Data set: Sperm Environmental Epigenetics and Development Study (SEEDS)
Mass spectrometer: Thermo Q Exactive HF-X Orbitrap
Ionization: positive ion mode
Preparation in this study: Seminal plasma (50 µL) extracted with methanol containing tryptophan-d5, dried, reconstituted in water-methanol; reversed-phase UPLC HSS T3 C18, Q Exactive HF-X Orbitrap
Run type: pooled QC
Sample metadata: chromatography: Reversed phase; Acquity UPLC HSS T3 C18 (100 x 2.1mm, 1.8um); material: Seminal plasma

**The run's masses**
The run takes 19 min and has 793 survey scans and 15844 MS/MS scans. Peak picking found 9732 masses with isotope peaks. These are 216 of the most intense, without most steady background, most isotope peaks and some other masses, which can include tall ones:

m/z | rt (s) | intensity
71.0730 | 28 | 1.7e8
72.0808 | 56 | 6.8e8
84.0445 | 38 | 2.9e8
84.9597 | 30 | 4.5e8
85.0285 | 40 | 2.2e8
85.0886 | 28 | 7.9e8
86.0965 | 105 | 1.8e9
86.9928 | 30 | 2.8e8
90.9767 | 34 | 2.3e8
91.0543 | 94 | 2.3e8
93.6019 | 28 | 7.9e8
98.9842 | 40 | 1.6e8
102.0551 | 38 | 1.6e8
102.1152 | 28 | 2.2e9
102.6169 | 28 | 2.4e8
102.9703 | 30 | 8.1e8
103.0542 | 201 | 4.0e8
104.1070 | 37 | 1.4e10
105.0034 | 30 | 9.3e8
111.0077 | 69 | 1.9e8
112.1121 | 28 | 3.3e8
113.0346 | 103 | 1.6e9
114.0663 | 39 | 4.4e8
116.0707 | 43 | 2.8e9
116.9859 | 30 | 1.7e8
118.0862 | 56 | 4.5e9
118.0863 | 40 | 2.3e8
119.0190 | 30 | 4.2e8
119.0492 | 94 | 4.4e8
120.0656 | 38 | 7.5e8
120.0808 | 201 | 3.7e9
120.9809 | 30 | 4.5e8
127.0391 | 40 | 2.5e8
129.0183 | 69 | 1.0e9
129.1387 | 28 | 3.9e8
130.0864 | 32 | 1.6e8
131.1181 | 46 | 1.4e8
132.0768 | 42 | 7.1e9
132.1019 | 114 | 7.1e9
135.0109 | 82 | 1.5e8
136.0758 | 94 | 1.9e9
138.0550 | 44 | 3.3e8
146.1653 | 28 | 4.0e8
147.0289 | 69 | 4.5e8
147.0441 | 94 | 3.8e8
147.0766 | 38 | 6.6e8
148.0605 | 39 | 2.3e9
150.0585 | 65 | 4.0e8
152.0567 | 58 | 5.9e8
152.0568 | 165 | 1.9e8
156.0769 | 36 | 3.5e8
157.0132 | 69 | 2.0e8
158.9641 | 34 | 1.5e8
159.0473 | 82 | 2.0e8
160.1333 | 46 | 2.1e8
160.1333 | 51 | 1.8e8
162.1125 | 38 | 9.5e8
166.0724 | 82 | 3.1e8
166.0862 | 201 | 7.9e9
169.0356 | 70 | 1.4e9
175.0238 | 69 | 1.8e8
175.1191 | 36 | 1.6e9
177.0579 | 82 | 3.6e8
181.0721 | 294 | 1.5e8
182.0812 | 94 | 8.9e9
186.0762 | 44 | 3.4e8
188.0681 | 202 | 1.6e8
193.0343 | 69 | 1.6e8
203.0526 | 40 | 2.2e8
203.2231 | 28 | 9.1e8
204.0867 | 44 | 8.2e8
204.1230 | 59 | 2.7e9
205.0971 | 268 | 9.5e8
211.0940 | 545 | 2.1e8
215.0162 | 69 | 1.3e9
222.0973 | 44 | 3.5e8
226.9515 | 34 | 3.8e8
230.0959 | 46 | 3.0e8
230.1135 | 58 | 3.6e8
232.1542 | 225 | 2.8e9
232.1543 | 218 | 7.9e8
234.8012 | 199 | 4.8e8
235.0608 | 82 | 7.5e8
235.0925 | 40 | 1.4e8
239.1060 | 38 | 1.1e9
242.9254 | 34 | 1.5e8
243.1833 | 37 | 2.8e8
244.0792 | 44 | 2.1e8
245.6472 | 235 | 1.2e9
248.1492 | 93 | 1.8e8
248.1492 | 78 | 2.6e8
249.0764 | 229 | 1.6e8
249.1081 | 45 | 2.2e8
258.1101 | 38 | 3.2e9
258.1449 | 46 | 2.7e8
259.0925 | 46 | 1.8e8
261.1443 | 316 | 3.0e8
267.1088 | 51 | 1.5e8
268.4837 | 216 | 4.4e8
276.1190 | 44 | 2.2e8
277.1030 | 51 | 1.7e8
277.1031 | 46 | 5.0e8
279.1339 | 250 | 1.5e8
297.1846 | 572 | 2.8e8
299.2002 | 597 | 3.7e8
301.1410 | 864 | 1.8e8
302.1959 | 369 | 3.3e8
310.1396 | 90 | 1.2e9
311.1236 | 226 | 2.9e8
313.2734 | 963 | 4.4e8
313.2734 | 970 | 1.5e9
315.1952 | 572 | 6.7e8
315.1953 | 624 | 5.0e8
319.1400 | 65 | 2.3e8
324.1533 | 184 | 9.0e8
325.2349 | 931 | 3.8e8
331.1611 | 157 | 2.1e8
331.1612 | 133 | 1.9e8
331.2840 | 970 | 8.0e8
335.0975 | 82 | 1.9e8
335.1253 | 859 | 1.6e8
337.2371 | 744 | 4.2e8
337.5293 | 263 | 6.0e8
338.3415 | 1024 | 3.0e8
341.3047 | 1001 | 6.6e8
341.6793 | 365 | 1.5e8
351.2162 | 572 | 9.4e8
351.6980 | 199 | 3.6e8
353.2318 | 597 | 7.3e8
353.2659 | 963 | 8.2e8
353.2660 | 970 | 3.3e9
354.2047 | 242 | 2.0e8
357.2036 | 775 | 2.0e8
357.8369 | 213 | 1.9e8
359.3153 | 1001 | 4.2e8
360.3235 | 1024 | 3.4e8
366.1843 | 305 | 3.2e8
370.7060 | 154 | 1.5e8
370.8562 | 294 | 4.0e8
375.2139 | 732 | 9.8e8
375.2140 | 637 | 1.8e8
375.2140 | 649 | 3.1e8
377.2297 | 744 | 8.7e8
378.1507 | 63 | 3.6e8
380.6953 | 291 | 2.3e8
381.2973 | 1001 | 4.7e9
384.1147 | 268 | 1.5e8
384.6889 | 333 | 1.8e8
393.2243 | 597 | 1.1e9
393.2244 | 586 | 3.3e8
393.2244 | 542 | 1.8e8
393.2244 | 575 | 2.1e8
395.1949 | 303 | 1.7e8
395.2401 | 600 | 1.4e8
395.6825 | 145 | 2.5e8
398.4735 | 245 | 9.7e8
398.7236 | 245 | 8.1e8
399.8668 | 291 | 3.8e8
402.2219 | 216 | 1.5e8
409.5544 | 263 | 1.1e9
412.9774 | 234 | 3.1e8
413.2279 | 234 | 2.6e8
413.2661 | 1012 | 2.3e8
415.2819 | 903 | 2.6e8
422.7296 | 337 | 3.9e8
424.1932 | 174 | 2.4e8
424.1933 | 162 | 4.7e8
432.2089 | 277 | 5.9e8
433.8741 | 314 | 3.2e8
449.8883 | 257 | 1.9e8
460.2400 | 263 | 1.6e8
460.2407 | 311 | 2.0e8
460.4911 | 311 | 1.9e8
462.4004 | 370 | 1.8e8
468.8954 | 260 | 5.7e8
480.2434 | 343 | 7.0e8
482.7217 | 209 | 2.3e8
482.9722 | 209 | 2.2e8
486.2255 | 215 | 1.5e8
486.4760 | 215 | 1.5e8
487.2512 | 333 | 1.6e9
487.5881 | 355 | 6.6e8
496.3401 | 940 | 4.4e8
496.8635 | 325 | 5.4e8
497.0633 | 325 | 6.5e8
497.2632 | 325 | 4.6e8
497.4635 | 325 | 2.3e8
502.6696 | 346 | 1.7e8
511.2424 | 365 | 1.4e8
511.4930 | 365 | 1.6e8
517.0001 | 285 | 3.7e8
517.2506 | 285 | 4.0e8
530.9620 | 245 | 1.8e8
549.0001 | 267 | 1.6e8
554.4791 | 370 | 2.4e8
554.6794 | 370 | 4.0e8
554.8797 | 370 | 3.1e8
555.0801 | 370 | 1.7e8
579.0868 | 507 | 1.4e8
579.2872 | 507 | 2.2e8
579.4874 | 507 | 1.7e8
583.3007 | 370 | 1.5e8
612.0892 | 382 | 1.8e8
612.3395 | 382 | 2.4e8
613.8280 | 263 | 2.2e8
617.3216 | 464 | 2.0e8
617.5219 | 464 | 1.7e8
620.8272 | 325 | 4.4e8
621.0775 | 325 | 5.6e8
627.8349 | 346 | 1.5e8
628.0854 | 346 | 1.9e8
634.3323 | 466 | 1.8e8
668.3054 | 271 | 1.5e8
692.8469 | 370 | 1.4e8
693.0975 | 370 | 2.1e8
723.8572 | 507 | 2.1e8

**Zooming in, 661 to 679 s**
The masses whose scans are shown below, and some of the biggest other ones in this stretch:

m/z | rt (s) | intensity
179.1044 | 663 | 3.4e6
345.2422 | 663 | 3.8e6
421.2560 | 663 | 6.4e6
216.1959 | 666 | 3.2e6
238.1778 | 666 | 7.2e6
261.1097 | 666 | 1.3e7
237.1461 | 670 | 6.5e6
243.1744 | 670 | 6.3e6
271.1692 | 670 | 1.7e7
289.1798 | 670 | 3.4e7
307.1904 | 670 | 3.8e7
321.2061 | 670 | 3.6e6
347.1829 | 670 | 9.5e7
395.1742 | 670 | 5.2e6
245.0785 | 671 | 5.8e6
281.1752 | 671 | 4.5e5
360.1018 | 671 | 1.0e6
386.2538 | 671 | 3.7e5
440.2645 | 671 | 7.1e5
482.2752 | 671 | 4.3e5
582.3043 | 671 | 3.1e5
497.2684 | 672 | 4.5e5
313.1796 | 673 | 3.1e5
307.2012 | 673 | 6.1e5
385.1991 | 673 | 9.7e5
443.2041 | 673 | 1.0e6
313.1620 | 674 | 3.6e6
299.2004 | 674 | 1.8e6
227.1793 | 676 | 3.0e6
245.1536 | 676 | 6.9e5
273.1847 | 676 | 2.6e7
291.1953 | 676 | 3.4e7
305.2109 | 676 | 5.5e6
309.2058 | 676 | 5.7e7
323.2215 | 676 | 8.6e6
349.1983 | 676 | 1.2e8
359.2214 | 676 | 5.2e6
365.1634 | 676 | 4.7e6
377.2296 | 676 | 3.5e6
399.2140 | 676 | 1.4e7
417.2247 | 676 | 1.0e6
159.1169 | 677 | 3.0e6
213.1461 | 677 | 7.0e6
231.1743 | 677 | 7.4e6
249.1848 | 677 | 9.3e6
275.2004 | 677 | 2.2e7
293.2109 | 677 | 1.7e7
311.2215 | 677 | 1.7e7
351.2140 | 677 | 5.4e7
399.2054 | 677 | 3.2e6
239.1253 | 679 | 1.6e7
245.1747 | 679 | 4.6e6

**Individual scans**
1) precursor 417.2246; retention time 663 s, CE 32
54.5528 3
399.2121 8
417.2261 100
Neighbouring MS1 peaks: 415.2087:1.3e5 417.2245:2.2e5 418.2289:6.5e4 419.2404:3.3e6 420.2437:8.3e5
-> The ion is C22H34NaO6+. This scan alone may not settle the call.

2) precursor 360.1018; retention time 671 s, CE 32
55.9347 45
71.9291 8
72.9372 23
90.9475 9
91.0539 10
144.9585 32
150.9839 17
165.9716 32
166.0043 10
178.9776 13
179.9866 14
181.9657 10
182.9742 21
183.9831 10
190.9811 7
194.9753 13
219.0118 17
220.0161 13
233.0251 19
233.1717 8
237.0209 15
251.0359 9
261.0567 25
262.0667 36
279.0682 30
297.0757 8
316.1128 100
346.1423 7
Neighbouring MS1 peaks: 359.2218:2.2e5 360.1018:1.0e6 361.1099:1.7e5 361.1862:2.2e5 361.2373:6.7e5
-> Probably not a sample metabolite as such: iron adduct ion, FeC18H24O4+.

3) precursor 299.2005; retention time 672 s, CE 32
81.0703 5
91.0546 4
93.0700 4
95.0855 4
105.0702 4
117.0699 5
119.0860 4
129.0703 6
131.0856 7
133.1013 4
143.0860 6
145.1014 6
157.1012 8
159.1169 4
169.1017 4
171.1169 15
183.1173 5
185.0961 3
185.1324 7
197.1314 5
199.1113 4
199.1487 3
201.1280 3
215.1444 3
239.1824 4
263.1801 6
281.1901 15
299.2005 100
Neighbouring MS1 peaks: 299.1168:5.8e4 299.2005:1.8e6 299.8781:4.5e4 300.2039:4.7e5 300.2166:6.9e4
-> The ion is C20H27O2+.
Fragment ions:
- m/z 299.2005 C20H27O2+ precursor
- m/z 281.1901 C20H25O+ loss of H2O
- m/z 263.1801 C20H23+ loss of 2 H2O
- m/z 201.1280 C14H17O+ loss of C6H10O
- m/z 199.1487 C15H19+ loss of C5H8O2
- m/z 199.1113 C14H15O+ loss of C6H12O
- m/z 185.1324 C14H17+ loss of C6H10O2
- m/z 185.0961 C13H13O+ loss of C7H14O
- m/z 183.1173 C14H15+ loss of C6H12O2
- m/z 171.1169 C13H15+ loss of C7H12O2
- m/z 169.1017 C13H13+ loss of C7H14O2
- m/z 159.1169 C12H15+ loss of C8H12O2
- m/z 157.1012 C12H13+ loss of C8H14O2
- m/z 145.1014 C11H13+ loss of C9H14O2
- m/z 143.0860 C11H11+ loss of C9H16O2
- m/z 133.1013 C10H13+ loss of C10H14O2
- m/z 131.0856 C10H11+ loss of C10H16O2
- m/z 129.0703 C10H9+ loss of C10H18O2
- m/z 119.0860 C9H11+ loss of C11H16O2
- m/z 117.0699 C9H9+ loss of C11H18O2
- m/z 105.0702 C8H9+ loss of C12H18O2
- m/z 95.0855 C7H11+
- m/z 93.0700 C7H9+
- m/z 91.0546 C7H7+
- m/z 81.0703 C6H9+

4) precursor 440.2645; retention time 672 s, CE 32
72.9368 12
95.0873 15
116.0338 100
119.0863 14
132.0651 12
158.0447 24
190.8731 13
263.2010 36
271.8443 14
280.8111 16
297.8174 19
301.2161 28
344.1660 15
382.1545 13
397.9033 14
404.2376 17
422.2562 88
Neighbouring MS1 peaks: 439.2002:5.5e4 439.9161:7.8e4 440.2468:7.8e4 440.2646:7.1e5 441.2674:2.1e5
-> Best ion formula, uncertain: C23H38NO7+. This scan alone may not settle the call.

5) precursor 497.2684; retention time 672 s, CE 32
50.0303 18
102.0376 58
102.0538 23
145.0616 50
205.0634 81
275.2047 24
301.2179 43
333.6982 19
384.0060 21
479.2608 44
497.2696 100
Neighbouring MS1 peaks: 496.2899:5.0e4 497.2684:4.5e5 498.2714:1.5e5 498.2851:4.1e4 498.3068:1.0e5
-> The ion is C25H41N2O6S+. Class: Carboxylic acids and derivatives.
Structure candidates, most likely first:
- LTD4, CCCCCC=CCC=CC=CC=CC(SCC(N)C(=O)NCC(=O)O)C(O)CCCC(=O)O as [M+H]+ 0.10
- 14,15-HxA3-D(11S), CCCCCC(O)C(C=CC(O)CC=CCC=CCCCC(=O)O)SCC(N)C(=O)NCC(=O)O as [M+H-H2O]+ 0.03
- not listed 0.87
Fragment ions:
- m/z 497.2696 C25H41N2O6S+ precursor
- m/z 275.2047 C15H31O2S+
- m/z 205.0634 C7H13N2O3S+
- m/z 145.0616 C5H9N2O3+
- m/z 102.0376 C4H8NS+

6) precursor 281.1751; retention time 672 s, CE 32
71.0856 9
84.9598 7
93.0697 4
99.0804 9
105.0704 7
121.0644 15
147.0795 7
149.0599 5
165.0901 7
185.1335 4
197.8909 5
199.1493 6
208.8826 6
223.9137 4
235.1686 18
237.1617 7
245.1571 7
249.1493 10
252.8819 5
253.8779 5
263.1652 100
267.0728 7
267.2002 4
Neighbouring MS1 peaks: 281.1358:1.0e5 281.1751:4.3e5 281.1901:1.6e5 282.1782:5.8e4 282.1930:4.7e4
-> Ion C16H25O4+, likely [M+H]+ of C16H24O4; structure open.
Fragment ions:
- m/z 263.1652 C16H23O3+ loss of H2O
- m/z 249.1493 C15H21O3+ loss of CH4O
- m/z 235.1686 C15H23O2+ loss of CH2O2
- m/z 185.1335 C14H17+
- m/z 165.0901 C10H13O2+ loss of C6H12O2
- m/z 149.0599 C9H9O2+ loss of C7H16O2
- m/z 121.0644 C8H9O+ loss of C8H16O3
- m/z 105.0704 C8H9+ loss of C8H16O4
- m/z 99.0804 C6H11O+ loss of C10H14O3
- m/z 93.0697 C7H9+ loss of C9H16O4
- m/z 71.0856 C5H11+

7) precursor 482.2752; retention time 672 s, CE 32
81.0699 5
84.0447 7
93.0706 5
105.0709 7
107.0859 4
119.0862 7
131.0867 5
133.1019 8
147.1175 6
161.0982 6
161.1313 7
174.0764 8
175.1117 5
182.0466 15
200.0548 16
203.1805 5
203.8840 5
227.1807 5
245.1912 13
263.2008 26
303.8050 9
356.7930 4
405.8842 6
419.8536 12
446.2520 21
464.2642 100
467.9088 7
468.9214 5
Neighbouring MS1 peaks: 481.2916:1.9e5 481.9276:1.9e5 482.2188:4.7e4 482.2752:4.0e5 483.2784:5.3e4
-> Ion C25H40NO8+, likely [M+H]+ of C25H39NO8; structure open.
Fragment ions:
- m/z 464.2642 C25H38NO7+ loss of H2O
- m/z 263.2008 C17H27O2+
- m/z 203.1805 C15H23+
- m/z 200.0548 C8H10NO5+
- m/z 175.1117 C12H15O+
- m/z 174.0764 C7H12NO4+
- m/z 147.1175 C11H15+
- m/z 133.1019 C10H13+
- m/z 119.0862 C9H11+
- m/z 107.0859 C8H11+
- m/z 105.0709 C8H9+
- m/z 93.0706 C7H9+
- m/z 84.0447 C4H6NO+
- m/z 81.0699 C6H9+

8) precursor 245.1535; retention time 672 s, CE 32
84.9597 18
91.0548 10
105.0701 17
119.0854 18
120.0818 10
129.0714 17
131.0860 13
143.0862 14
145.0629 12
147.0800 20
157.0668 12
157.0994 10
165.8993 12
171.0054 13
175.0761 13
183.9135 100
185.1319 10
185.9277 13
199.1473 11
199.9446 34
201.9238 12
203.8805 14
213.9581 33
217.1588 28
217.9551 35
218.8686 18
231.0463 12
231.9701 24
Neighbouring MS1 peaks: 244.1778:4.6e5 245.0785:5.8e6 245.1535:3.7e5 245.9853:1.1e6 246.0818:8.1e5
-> Best ion formula, uncertain: C16H21O2+. The spectrum may be mixed.

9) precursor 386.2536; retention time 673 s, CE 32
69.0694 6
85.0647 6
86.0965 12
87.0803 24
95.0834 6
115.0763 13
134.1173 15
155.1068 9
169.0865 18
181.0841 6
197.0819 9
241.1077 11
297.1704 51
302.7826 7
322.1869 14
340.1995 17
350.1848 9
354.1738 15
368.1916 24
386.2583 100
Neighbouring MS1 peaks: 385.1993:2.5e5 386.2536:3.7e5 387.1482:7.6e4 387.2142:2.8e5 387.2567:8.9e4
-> Small ions: 169.0865 C9H13O3+, 155.1068 C9H15O2+, 134.1173 C6H16NO2+, 87.0803 C5H11O+, 86.0965 C5H12N+, 85.0647 C5H9O+, 69.0694 C5H9+. Often a marker: 86.0965 (leucine or isoleucine immonium); isomers are possible. No formula scored well. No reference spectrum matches.

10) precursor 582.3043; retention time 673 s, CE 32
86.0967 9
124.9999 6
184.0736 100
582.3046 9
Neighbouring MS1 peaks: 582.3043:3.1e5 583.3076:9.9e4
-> Ranked ion formulas (unconfirmed): C26H49NO11P+, score 0.69; C31H45NNaO8+, score 0.24. Under C26H49NO11P+: peaks explained: 184.0736 C5H15NO4P+, 124.9999 C2H6O4P+. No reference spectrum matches.

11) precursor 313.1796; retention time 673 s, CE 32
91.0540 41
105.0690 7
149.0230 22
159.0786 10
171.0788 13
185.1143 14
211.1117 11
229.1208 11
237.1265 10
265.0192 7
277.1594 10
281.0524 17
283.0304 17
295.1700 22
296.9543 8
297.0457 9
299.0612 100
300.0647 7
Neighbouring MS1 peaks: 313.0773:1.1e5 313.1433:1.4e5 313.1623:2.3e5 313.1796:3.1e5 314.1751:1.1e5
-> Small ions: 91.0540 C7H7+. Often a marker: 91.0540 (benzyl or tropylium); isomers are possible. No formula scored well. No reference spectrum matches. The spectrum may be mixed.

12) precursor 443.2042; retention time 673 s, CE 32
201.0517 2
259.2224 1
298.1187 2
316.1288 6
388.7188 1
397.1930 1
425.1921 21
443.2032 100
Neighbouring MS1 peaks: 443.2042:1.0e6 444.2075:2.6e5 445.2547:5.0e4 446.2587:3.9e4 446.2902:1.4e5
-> Best ion formula, uncertain: C23H32NaO7+.

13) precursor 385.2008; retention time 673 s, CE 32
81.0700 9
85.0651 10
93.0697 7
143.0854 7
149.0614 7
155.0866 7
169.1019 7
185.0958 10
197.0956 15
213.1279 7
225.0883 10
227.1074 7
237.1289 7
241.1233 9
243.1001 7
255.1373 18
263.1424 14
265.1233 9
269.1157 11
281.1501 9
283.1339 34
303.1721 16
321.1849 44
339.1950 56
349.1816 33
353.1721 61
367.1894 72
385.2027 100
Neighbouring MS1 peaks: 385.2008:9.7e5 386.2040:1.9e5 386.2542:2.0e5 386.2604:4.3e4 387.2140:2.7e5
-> The ion is C23H29O5+.
Fragment ions:
- m/z 385.2027 C23H29O5+ precursor
- m/z 367.1894 C23H27O4+ loss of H2O
- m/z 339.1950 C22H27O3+ loss of CH2O2
- m/z 321.1849 C22H25O2+ loss of CH2O2 + H2O
- m/z 283.1339 C18H19O3+ loss of C5H10O2
- m/z 265.1233 C18H17O2+ loss of C5H12O3
- m/z 263.1424 C19H19O+ loss of C4H10O4
- m/z 255.1373 C17H19O2+ loss of C6H10O3
- m/z 241.1233 C16H17O2+ loss of C7H12O3
- m/z 227.1074 C15H15O2+ loss of C8H14O3
- m/z 213.1279 C15H17O+ loss of C8H12O4
- m/z 197.0956 C14H13O+ loss of C9H16O4
- m/z 185.0958 C13H13O+
- m/z 169.1019 C13H13+
- m/z 155.0866 C12H11+
- m/z 143.0854 C11H11+
- m/z 93.0697 C7H9+
- m/z 85.0651 C5H9O+
- m/z 81.0700 C6H9+

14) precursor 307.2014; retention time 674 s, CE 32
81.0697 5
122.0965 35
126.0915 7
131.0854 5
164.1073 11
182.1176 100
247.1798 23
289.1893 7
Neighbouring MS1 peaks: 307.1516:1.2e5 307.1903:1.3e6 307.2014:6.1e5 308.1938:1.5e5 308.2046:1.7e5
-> Best ion formula, uncertain: C17H27N2O3+. This scan alone may not settle the call. The spectrum may be mixed.
Fragment ions:
- m/z 247.1798 C15H23N2O+ loss of C2H4O2
- m/z 182.1176 C10H16NO2+ loss of C7H11NO
- m/z 164.1073 C10H14NO+ loss of C7H13NO2
- m/z 131.0854 C10H11+ loss of C7H16N2O3
- m/z 126.0915 C7H12NO+ loss of C10H15NO2
- m/z 122.0965 C8H12N+ loss of C9H15NO3
- m/z 81.0697 C6H9+

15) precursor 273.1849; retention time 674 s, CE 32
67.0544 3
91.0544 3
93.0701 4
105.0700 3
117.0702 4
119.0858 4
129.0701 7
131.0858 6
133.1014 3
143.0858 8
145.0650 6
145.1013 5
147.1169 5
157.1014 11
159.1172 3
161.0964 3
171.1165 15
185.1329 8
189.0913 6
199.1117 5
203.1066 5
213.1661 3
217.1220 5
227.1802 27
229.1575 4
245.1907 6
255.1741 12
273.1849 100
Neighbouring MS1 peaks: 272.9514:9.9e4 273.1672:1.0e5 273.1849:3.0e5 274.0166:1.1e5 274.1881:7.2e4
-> The ion is C18H25O2+.
Fragment ions:
- m/z 273.1849 C18H25O2+ precursor
- m/z 255.1741 C18H23O+ loss of H2O
- m/z 245.1907 C17H25O+ loss of CO
- m/z 227.1802 C17H23+ loss of CH2O2
- m/z 217.1220 C14H17O2+ loss of C4H8
- m/z 203.1066 C13H15O2+ loss of C5H10
- m/z 199.1117 C14H15O+ loss of C4H10O
- m/z 189.0913 C12H13O2+ loss of C6H12
- m/z 185.1329 C14H17+ loss of C4H8O2
- m/z 171.1165 C13H15+ loss of C5H10O2
- m/z 161.0964 C11H13O+ loss of C7H12O
- m/z 159.1172 C12H15+ loss of C6H10O2
- m/z 157.1014 C12H13+ loss of C6H12O2
- m/z 147.1169 C11H15+ loss of C7H10O2
- m/z 145.1013 C11H13+ loss of C7H12O2
- m/z 145.0650 C10H9O+ loss of C8H16O
- m/z 143.0858 C11H11+ loss of C7H14O2
- m/z 133.1014 C10H13+ loss of C8H12O2
- m/z 131.0858 C10H11+ loss of C8H14O2
- m/z 129.0701 C10H9+ loss of C8H16O2
- m/z 119.0858 C9H11+ loss of C9H14O2
- m/z 117.0702 C9H9+ loss of C9H16O2
- m/z 105.0700 C8H9+ loss of C10H16O2
- m/z 93.0701 C7H9+ loss of C11H16O2
- m/z 91.0544 C7H7+ loss of C11H18O2
- m/z 67.0544 C5H7+

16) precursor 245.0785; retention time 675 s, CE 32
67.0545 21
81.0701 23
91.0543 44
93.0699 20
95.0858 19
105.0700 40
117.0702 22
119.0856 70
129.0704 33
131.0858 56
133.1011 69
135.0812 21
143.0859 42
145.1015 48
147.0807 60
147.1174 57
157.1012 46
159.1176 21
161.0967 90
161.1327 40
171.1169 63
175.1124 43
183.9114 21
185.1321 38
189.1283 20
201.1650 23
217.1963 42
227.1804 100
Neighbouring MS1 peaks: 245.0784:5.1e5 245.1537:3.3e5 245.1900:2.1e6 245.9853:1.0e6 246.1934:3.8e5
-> Best ion formula, uncertain: C12H14NaO4+. The spectrum may be mixed.
Fragment ions:
- m/z 161.0967 C11H13O+ loss of CHNaO3
- m/z 147.0807 C10H11O+ loss of C2H3NaO3
- m/z 143.0859 C11H11+ loss of CH3NaO4
- m/z 135.0812 C9H11O+ loss of C3H3NaO3
- m/z 133.1011 C10H13+ loss of C2HNaO4
- m/z 131.0858 C10H11+ loss of C2H3NaO4
- m/z 129.0704 C10H9+ loss of C2H5NaO4
- m/z 119.0856 C9H11+ loss of C3H3NaO4
- m/z 117.0702 C9H9+ loss of C3H5NaO4
- m/z 105.0700 C8H9+ loss of C4H5NaO4
- m/z 95.0858 C7H11+ loss of C5H3NaO4
- m/z 93.0699 C7H9+ loss of C5H5NaO4
- m/z 91.0543 C7H7+ loss of C5H7NaO4
- m/z 81.0701 C6H9+ loss of C6H5NaO4
- m/z 67.0545 C5H7+ loss of C7H7NaO4

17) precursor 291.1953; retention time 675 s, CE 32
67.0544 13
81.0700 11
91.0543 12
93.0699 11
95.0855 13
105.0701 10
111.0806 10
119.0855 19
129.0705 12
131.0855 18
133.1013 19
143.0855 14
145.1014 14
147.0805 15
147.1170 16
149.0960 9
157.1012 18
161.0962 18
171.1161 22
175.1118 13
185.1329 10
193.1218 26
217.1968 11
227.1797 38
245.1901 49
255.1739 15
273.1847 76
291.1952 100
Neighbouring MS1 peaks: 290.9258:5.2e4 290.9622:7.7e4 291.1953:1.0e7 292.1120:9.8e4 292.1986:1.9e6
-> Level 3: related to the [M+H]+ ion of parthenolide, C=C1C(=O)OC2C1CCC(C)=CCCC1(C)OC21, with +C3H6 (+42.0470 Da). 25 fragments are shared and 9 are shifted. That gives C18H26O3 ([M+H]+). The formula is firmer than the structure.
Fragment ions:
- m/z 291.1952 C18H27O3+ precursor
- m/z 273.1847 C18H25O2+ loss of H2O
- m/z 255.1739 C18H23O+ loss of 2 H2O
- m/z 245.1901 C17H25O+ loss of CH2O2
- m/z 227.1797 C17H23+ loss of CH2O2 + H2O
- m/z 193.1218 C12H17O2+ loss of C6H10O
- m/z 185.1329 C14H17+ loss of C4H10O3
- m/z 175.1118 C12H15O+ loss of C6H12O2
- m/z 171.1161 C13H15+ loss of C5H12O3
- m/z 161.0962 C11H13O+ loss of C7H14O2
- m/z 157.1012 C12H13+ loss of C6H14O3
- m/z 147.1170 C11H15+ loss of C7H12O3
- m/z 147.0805 C10H11O+ loss of C8H16O2
- m/z 145.1014 C11H13+ loss of C7H14O3
- m/z 143.0855 C11H11+ loss of C7H16O3
- m/z 133.1013 C10H13+ loss of C8H14O3
- m/z 131.0855 C10H11+ loss of C8H16O3
- m/z 129.0705 C10H9+ loss of C8H18O3
- m/z 119.0855 C9H11+ loss of C9H16O3
- m/z 105.0701 C8H9+ loss of C10H18O3
- m/z 95.0855 C7H11+ loss of C11H16O3
- m/z 93.0699 C7H9+ loss of C11H18O3
- m/z 91.0543 C7H7+
- m/z 81.0700 C6H9+
- m/z 67.0544 C5H7+

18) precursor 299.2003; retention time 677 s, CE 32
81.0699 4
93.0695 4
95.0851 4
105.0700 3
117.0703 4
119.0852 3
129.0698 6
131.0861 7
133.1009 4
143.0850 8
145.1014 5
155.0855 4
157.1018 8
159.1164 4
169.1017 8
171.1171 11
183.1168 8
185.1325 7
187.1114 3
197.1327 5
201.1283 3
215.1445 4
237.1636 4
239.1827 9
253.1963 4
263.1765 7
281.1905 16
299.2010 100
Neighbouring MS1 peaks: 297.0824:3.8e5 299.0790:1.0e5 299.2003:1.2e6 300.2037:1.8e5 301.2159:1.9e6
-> The ion is C20H27O2+.
Fragment ions:
- m/z 299.2010 C20H27O2+ precursor
- m/z 281.1905 C20H25O+ loss of H2O
- m/z 237.1636 C18H21+ loss of C2H6O2
- m/z 201.1283 C14H17O+ loss of C6H10O
- m/z 197.1327 C15H17+ loss of C5H10O2
- m/z 187.1114 C13H15O+ loss of C7H12O
- m/z 185.1325 C14H17+ loss of C6H10O2
- m/z 183.1168 C14H15+ loss of C6H12O2
- m/z 171.1171 C13H15+ loss of C7H12O2
- m/z 169.1017 C13H13+ loss of C7H14O2
- m/z 159.1164 C12H15+ loss of C8H12O2
- m/z 157.1018 C12H13+ loss of C8H14O2
- m/z 155.0855 C12H11+ loss of C8H16O2
- m/z 145.1014 C11H13+ loss of C9H14O2
- m/z 143.0850 C11H11+ loss of C9H16O2
- m/z 133.1009 C10H13+ loss of C10H14O2
- m/z 131.0861 C10H11+ loss of C10H16O2
- m/z 129.0698 C10H9+ loss of C10H18O2
- m/z 119.0852 C9H11+ loss of C11H16O2
- m/z 117.0703 C9H9+ loss of C11H18O2
- m/z 105.0700 C8H9+ loss of C12H18O2
- m/z 95.0851 C7H11+
- m/z 93.0695 C7H9+
- m/z 81.0699 C6H9+

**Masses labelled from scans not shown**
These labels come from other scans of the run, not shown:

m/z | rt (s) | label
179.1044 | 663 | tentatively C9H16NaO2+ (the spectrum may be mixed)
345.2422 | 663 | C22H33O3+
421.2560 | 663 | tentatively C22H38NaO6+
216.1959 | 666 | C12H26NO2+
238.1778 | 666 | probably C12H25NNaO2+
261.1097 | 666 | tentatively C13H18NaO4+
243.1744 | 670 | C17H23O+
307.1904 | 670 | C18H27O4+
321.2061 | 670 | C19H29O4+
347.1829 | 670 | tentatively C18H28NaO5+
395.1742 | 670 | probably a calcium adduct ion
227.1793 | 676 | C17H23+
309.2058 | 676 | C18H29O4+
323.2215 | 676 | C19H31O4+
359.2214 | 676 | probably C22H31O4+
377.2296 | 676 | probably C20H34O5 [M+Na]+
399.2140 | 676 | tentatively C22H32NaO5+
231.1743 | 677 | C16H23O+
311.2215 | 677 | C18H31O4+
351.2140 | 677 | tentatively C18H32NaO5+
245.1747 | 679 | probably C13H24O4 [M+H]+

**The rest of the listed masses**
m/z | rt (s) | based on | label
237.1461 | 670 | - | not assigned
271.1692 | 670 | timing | probably [M+H-2H2O]+ of the molecule that gives 307.1904 (C18H26O4)
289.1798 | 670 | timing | probably [M+H-H2O]+ of the molecule that gives 307.1904 (C18H26O4)
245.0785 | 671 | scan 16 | tentatively C12H14NaO4+ (the spectrum may be mixed)
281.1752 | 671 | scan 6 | probably C16H24O4 [M+H]+
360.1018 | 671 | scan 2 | probably an iron adduct ion
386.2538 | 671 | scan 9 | not assigned
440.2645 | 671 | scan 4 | tentatively C23H38NO7+
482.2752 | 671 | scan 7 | probably C25H39NO8 [M+H]+
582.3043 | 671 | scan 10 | not assigned
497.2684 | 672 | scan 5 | C25H41N2O6S+
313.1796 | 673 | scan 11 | not assigned
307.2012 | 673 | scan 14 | tentatively C17H27N2O3+ (the spectrum may be mixed)
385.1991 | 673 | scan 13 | C23H29O5+
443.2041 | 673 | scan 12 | tentatively C23H32NaO7+
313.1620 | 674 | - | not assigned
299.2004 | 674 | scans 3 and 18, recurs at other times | C20H27O2+ (perhaps background, or a peak's tail)
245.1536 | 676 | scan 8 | tentatively C16H21O2+ (the spectrum may be mixed)
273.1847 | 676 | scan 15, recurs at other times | C18H25O2+ (perhaps background, or a peak's tail)
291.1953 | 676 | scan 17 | probably C18H26O3 [M+H]+
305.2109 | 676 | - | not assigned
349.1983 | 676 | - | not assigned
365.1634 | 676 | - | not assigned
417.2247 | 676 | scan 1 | probably C22H34NaO6+
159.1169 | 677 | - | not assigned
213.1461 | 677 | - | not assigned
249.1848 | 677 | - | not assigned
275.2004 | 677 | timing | probably [M+H-2H2O]+ of the molecule that gives 311.2215 (C18H30O4)
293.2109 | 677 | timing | probably [M+H-H2O]+ of the molecule that gives 311.2215 (C18H30O4)
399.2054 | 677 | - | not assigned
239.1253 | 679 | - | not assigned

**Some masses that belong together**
- At 670 s, 3 masses probably come from one molecule, C18H26O4: 307.1904 [M+H]+, 289.1798 [M+H-H2O]+ and 271.1692 [M+H-2H2O]+.
- At 677 s, 3 masses probably come from one molecule, C18H30O4: 311.2215 [M+H]+, 293.2109 [M+H-H2O]+ and 275.2004 [M+H-2H2O]+.